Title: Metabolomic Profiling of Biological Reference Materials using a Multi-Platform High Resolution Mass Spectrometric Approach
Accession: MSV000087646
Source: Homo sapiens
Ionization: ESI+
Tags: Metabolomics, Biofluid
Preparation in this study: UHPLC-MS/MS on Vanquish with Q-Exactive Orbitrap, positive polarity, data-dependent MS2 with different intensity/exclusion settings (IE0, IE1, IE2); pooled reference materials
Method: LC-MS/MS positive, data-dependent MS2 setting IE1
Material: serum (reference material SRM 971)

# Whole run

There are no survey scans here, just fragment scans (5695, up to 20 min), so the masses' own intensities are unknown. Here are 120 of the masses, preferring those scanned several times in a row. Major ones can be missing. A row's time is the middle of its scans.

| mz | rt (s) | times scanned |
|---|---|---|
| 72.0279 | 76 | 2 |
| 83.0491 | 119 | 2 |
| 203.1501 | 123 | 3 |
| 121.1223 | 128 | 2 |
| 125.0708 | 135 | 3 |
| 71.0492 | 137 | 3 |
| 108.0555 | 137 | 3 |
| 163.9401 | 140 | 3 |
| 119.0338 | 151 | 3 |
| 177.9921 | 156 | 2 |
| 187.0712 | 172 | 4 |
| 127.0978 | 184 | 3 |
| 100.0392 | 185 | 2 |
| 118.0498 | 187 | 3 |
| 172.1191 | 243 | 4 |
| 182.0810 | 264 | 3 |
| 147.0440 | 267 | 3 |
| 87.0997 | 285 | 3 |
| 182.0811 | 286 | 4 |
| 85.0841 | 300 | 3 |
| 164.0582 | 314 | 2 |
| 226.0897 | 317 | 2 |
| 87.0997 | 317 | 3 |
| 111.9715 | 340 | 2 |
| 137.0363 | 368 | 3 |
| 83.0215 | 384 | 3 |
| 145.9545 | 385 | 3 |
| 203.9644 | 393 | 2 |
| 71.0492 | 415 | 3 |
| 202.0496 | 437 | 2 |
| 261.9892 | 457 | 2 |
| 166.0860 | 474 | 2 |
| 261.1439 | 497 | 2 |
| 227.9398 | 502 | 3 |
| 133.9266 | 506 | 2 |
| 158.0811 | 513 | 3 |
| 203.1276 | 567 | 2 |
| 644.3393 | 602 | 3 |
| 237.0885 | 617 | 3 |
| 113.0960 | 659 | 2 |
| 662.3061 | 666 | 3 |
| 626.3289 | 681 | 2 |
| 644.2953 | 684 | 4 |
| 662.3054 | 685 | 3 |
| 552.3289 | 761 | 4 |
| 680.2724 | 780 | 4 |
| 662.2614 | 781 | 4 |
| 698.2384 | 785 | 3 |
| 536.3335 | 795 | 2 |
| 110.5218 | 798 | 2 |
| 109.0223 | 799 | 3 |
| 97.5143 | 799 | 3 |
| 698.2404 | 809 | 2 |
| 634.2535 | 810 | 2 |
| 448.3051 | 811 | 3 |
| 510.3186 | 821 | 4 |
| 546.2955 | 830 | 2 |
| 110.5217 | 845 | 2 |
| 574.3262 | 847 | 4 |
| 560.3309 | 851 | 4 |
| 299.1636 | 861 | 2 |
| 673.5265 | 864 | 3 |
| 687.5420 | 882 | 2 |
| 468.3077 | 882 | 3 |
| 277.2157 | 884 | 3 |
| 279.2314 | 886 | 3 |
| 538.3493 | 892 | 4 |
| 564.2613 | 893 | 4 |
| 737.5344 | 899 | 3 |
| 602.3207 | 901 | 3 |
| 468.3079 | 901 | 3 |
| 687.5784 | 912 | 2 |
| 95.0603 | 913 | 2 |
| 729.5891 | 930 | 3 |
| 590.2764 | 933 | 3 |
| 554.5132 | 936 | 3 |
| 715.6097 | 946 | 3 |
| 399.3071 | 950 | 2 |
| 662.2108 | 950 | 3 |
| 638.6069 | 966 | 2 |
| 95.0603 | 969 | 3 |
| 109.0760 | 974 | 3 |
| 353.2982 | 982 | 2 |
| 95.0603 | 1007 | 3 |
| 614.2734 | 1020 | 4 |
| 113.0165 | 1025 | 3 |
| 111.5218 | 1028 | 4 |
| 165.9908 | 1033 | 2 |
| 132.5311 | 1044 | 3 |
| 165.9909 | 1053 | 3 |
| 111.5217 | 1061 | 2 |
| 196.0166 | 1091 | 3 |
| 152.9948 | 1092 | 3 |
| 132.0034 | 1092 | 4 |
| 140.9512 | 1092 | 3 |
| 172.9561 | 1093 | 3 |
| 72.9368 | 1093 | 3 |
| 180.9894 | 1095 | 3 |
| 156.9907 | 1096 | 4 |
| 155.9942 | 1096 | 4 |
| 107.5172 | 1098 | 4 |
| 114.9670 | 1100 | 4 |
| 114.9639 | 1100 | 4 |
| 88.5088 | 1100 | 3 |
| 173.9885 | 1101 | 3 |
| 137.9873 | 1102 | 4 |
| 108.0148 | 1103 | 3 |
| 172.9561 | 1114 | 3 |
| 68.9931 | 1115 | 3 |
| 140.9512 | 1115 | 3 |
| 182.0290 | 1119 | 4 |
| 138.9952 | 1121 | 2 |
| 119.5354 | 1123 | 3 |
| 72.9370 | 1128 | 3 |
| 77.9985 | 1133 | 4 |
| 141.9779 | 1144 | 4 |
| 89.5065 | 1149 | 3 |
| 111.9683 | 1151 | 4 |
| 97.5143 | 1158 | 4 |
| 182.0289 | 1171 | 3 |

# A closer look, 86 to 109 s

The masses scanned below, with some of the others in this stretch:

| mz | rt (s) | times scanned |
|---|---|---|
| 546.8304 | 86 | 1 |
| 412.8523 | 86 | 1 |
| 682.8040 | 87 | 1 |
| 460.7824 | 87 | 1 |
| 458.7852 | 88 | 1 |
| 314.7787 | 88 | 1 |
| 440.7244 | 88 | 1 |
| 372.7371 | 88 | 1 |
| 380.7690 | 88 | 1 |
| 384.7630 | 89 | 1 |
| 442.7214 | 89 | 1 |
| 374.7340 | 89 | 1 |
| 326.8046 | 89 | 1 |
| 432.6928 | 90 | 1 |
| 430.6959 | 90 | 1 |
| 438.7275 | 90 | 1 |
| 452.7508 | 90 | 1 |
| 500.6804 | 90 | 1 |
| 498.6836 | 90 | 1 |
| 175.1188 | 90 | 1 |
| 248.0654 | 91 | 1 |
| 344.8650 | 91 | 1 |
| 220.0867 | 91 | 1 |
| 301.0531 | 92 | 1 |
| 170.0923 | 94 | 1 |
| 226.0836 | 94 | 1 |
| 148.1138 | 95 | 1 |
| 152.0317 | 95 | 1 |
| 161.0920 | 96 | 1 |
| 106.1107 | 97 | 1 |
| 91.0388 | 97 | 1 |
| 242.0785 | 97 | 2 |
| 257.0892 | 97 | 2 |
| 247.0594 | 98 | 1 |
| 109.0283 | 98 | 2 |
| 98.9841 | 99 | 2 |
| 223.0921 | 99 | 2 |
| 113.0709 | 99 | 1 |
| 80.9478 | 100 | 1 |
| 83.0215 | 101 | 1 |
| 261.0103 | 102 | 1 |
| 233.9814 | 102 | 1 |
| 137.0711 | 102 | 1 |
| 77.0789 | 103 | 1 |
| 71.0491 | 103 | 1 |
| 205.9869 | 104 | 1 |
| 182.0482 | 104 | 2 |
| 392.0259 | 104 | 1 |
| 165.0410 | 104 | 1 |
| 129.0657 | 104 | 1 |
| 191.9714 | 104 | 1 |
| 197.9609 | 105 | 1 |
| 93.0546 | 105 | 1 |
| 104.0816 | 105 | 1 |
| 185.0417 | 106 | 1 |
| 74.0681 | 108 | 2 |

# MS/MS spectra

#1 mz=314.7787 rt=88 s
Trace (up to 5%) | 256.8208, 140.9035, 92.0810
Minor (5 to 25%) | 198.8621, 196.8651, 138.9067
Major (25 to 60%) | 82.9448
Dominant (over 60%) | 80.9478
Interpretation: Likely inorganic or metal-containing ion.

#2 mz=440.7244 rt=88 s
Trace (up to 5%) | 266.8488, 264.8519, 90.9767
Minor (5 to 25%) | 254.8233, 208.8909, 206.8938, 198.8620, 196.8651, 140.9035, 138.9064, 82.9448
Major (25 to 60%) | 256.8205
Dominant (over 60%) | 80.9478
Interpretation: Likely inorganic or metal-containing ion.

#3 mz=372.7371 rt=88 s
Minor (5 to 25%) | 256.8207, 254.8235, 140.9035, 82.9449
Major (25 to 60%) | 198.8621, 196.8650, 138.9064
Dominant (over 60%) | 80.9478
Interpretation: Likely inorganic or metal-containing ion.

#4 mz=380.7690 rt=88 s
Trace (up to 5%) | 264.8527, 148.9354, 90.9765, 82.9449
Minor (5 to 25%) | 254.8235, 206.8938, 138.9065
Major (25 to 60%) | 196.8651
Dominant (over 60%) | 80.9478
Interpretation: Likely inorganic or metal-containing ion.

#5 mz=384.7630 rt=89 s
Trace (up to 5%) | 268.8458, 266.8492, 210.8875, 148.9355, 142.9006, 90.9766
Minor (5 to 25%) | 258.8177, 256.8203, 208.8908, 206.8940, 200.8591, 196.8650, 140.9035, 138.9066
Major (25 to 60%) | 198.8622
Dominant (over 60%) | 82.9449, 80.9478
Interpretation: Likely inorganic or metal-containing ion.

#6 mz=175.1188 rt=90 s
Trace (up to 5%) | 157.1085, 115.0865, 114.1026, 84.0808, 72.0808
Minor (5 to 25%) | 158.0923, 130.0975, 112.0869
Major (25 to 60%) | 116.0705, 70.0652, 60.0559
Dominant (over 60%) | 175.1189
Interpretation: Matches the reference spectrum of Arginine. Formula C6H14N4O2, ion [M+H]+, structure N=C(N)NCCCC(N)C(=O)O. Belongs to Carboxylic acids and derivatives.
Peaks: 175.1189 C6H15N4O2+ precursor; 158.0923 C6H12N3O2+ (NH3 lost); 157.1085 C6H13N4O+ (H2O lost); 130.0975 C5H12N3O+ (CH3NO lost); 116.0705 C5H10NO2+ (CH5N3 lost); 115.0865 C5H11N2O+ (CH4N2O lost); 114.1026 C5H12N3+ (CH3NO2 lost); 112.0869 C5H10N3+ (CH5NO2 lost); 72.0808 C4H10N+; 70.0652 C4H8N+

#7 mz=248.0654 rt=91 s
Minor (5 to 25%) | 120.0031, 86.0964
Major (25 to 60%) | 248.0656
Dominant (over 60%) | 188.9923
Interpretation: Composition C7H16NNaO5P+; not identified further. This ion alone may not settle the call.
Peaks: 248.0656 C7H16NNaO5P+ precursor; 188.9923 C4H7NaO5P+ (C3H9N lost); 86.0964 C5H12N+

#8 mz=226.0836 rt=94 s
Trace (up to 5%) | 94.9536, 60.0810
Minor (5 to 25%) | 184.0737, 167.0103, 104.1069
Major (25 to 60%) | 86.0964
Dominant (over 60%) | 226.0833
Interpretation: Composition C7H17NO5P+; not identified further.
Peaks: 226.0833 C7H17NO5P+ precursor; 184.0737 C5H15NO4P+ (C2H2O lost); 167.0103 C4H8O5P+ (C3H9N lost); 104.1069 C5H14NO+; 94.9536 O4P+; 86.0964 C5H12N+; 60.0810 C3H10N+
Chance of each structure for C7H17NO5P [M]+: 2-[acetyloxy(hydroxy)phosphoryl]oxyethyl-trimethylazanium, CC(=O)OP(=O)(O)OCC[N+](C)(C)C: 10%; 2-[hydroxy(2-oxoethoxy)phosphoryl]oxyethyl-trimethylazanium, C[N+](C)(C)CCOP(=O)(O)OCC=O: 7%; none of these: 83%

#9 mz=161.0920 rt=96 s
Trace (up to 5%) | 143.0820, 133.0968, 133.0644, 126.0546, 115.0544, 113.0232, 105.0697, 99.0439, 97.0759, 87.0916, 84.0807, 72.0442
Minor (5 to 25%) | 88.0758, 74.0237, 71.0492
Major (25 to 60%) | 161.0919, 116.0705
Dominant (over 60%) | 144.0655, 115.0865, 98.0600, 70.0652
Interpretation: Composition C6H13N2O3+; not identified further. Likely class: Carboxylic acids and derivatives.
Peaks: 161.0919 C6H13N2O3+ precursor; 144.0655 C6H10NO3+ (NH3 lost); 143.0820 C6H11N2O2+ (H2O lost); 133.0968 C5H13N2O2+ (CO lost); 116.0705 C5H10NO2+ (CH3NO lost); 115.0865 C5H11N2O+ (CH2O2 lost); 98.0600 C5H8NO+ (CH5NO2 lost); 88.0758 C4H10NO+ (C2H3NO2 lost); 74.0237 C2H4NO2+ (C4H9NO lost); 71.0492 C4H7O+ (C2H6N2O2 lost); 70.0652 C4H8N+ (C2H5NO3 lost)
Chance of each structure for C6H12N2O3 [M+H]+: 2-amino-5-formamidopentanoic acid, NC(CCCNC=O)C(=O)O: 26%; 5-amino-2-formamidopentanoic acid, NCCCC(NC=O)C(=O)O: 5%; none of these: 69%

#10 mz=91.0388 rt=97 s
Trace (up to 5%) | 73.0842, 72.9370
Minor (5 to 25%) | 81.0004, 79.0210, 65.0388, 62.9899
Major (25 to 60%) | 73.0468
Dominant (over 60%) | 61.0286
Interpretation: C3H7O3+; most likely C3H6O3 as [M+H]+. No structure assigned.
Peaks: 61.0286 C2H5O2+ (CH2O lost)
Chance of each structure for C3H6O3 [M+H]+: 3-hydroxypropionic acid, O=C(O)CCO: 31%; Dihydroxyacetone, O=C(CO)CO: 8%; none of these: 61%

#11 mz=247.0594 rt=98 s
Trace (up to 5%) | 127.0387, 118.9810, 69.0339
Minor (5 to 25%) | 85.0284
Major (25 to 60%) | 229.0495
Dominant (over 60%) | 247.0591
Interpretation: C13H11O5+; most likely C13H10O5 as [M+H]+. No structure assigned.
Peaks: 247.0591 C13H11O5+ precursor; 229.0495 C13H9O4+ (H2O lost); 127.0387 C6H7O3+; 85.0284 C4H5O2+; 69.0339 C4H5O+
Chance of each structure for C13H10O5 [M+H]+: Citromycin, Cc1cc(=O)c2c(o1)-c1cc(O)c(O)cc1OC2: 26%; none of these: 74%

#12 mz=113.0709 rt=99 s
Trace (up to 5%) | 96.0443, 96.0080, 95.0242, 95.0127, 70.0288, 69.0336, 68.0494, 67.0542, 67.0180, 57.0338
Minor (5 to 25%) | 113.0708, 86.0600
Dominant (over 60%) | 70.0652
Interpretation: C5H9N2O+; most likely C5H8N2O as [M+H]+. No structure assigned.
Peaks: 113.0708 C5H9N2O+ precursor; 86.0600 C4H8NO+ (HCN lost); 70.0652 C4H8N+ (HNCO lost); 70.0288 C3H4NO+ (C2H5N lost)

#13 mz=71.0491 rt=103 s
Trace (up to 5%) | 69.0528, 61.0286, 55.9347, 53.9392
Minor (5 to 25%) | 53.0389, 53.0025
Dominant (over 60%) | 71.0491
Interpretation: Tentative composition C4H7O+.

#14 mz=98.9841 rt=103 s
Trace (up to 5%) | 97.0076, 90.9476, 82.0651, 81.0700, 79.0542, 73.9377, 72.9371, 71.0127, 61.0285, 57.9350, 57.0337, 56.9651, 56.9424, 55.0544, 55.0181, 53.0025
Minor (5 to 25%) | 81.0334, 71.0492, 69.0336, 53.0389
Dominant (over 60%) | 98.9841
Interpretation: Not annotated.

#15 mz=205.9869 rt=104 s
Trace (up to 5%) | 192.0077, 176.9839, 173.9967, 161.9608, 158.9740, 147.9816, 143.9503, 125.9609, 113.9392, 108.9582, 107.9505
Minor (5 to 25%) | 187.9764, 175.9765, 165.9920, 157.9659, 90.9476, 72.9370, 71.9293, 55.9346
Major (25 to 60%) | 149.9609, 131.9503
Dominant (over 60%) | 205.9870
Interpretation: Likely inorganic or metal-containing ion.

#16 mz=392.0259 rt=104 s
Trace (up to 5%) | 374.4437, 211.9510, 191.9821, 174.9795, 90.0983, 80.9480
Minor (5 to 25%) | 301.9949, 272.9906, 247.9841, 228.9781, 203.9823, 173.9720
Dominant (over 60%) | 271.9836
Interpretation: Likely inorganic or metal-containing ion.

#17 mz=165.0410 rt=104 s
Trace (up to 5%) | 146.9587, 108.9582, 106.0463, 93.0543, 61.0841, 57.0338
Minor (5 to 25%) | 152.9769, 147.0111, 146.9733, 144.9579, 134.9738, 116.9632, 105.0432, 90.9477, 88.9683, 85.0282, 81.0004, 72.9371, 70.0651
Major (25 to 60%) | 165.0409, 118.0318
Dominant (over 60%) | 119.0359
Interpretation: Tentative composition C5H10NO3S+. The selected precursor is its M+1 isotope peak.

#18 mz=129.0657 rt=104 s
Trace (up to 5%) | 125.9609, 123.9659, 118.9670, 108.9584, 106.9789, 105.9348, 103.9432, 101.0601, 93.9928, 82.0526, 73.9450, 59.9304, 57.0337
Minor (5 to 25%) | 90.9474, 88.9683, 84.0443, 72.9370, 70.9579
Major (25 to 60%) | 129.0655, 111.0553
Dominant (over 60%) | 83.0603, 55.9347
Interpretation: Composition C5H9N2O2+; not identified further. This scan alone may not settle the call.

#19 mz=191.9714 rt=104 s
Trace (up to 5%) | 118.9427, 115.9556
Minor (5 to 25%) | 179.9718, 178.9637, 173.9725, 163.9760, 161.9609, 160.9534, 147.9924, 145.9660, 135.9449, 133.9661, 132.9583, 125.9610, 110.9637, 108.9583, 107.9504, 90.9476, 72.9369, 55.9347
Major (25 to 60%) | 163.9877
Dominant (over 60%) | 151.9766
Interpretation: Likely inorganic or metal-containing ion.

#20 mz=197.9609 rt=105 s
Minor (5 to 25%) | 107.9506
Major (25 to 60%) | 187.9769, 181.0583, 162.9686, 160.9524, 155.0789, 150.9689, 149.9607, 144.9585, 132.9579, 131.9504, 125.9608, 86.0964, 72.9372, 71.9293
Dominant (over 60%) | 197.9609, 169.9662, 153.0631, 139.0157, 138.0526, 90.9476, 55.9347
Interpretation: Likely inorganic or metal-containing ion.

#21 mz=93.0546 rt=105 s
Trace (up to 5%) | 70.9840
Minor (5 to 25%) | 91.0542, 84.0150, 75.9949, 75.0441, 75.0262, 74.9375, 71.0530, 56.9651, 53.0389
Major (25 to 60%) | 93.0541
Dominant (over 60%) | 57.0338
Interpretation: [M+H]+ of C3H8O3; best candidate, uncertain: Glycerol, OCC(O)CO. Likely class: Organooxygen compounds. This scan alone may not settle the call.
Peaks: 93.0541 C3H9O3+ precursor; 75.0441 C3H7O2+ (H2O lost); 57.0338 C3H5O+ (2 H2O lost)
Chance of each structure for C3H8O3 [M+H]+: Glycerol, OCC(O)CO: 58%; propane-1,1,2-triol, CC(O)C(O)O: 6%; propane-1,2,2-triol, CC(O)(O)CO: 4%; none of these: 32%

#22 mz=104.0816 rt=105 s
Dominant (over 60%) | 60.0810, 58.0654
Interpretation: C3H10N3O+; most likely C3H9N3O as [M+H]+. No structure assigned.

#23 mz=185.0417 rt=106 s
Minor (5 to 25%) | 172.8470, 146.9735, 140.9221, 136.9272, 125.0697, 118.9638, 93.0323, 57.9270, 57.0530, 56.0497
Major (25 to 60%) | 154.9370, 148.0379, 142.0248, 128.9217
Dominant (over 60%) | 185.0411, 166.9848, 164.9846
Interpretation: Tentative composition C6H10NaO5+. This scan alone may not settle the call.

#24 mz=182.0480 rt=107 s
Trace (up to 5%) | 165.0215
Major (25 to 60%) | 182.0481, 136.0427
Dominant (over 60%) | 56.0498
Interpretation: [M+H]+ of C5H11NO4S; probably methionine sulfone, CS(=O)(=O)CCC(N)C(=O)O or a near isomer. Likely class: Carboxylic acids and derivatives.
Peaks: 182.0481 C5H12NO4S+ precursor; 136.0427 C4H10NO2S+ (CH2O2 lost); 56.0498 C3H6N+
Chance of each structure for C5H11NO4S [M+H]+: methionine sulfone, CS(=O)(=O)CCC(N)C(=O)O: 47%; none of these: 53%

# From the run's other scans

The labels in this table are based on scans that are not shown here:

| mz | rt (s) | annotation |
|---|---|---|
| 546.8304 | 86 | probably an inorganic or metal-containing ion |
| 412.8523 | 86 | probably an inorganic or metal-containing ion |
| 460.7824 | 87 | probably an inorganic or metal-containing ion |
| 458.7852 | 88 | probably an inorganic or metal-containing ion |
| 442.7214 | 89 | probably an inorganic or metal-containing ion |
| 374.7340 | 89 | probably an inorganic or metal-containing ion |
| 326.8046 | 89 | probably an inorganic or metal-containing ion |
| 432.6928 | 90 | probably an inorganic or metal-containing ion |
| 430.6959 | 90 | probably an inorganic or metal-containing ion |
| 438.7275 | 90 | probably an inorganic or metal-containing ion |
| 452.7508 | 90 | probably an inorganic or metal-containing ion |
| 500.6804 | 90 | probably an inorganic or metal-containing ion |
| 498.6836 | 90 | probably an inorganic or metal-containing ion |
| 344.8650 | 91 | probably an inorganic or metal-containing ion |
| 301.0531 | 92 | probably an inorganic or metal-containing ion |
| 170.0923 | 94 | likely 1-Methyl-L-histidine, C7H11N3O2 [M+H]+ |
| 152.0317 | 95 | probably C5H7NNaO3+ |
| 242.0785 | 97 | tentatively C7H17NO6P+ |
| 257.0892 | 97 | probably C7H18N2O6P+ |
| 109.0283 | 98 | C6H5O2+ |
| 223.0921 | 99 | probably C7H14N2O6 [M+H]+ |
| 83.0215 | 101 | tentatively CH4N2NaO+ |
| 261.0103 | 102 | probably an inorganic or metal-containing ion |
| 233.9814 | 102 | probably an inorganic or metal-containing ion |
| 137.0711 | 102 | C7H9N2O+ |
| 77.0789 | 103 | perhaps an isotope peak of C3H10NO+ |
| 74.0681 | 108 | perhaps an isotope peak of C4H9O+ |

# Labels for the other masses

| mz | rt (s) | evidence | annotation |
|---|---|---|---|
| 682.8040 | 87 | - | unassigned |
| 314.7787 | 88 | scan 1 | probably an inorganic or metal-containing ion |
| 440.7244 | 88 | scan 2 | probably an inorganic or metal-containing ion |
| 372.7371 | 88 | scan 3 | probably an inorganic or metal-containing ion |
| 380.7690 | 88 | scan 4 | probably an inorganic or metal-containing ion |
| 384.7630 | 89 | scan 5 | probably an inorganic or metal-containing ion |
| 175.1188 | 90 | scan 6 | putatively Arginine, C6H14N4O2 [M+H]+ |
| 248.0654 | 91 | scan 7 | probably C7H16NNaO5P+ |
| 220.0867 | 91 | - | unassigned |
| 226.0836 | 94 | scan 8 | C7H17NO5P+ |
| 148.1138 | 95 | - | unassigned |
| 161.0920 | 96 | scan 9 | C6H13N2O3+ |
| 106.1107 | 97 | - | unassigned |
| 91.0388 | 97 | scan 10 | probably C3H6O3 [M+H]+ |
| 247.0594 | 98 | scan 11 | probably C13H10O5 [M+H]+ |
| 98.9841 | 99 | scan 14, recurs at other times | unassigned (perhaps background, or a peak's tail) |
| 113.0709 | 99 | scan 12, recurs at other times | probably C5H8N2O [M+H]+ (perhaps background, or a peak's tail) |
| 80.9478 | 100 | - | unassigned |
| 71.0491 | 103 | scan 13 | tentatively C4H7O+ |
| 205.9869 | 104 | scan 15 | probably an inorganic or metal-containing ion |
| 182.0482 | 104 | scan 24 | likely methionine sulfone or an isomer, C5H11NO4S [M+H]+ |
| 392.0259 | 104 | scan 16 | probably an inorganic or metal-containing ion |
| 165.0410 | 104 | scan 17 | perhaps an isotope peak of C5H10NO3S+ |
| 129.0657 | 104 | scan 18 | probably C5H9N2O2+ |
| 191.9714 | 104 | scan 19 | probably an inorganic or metal-containing ion |
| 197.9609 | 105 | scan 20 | probably an inorganic or metal-containing ion |
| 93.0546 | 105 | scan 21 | tentatively Glycerol, C3H8O3 [M+H]+ |
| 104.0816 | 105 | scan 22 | probably C3H9N3O [M+H]+ |
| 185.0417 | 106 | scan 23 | tentatively C6H10NaO5+ |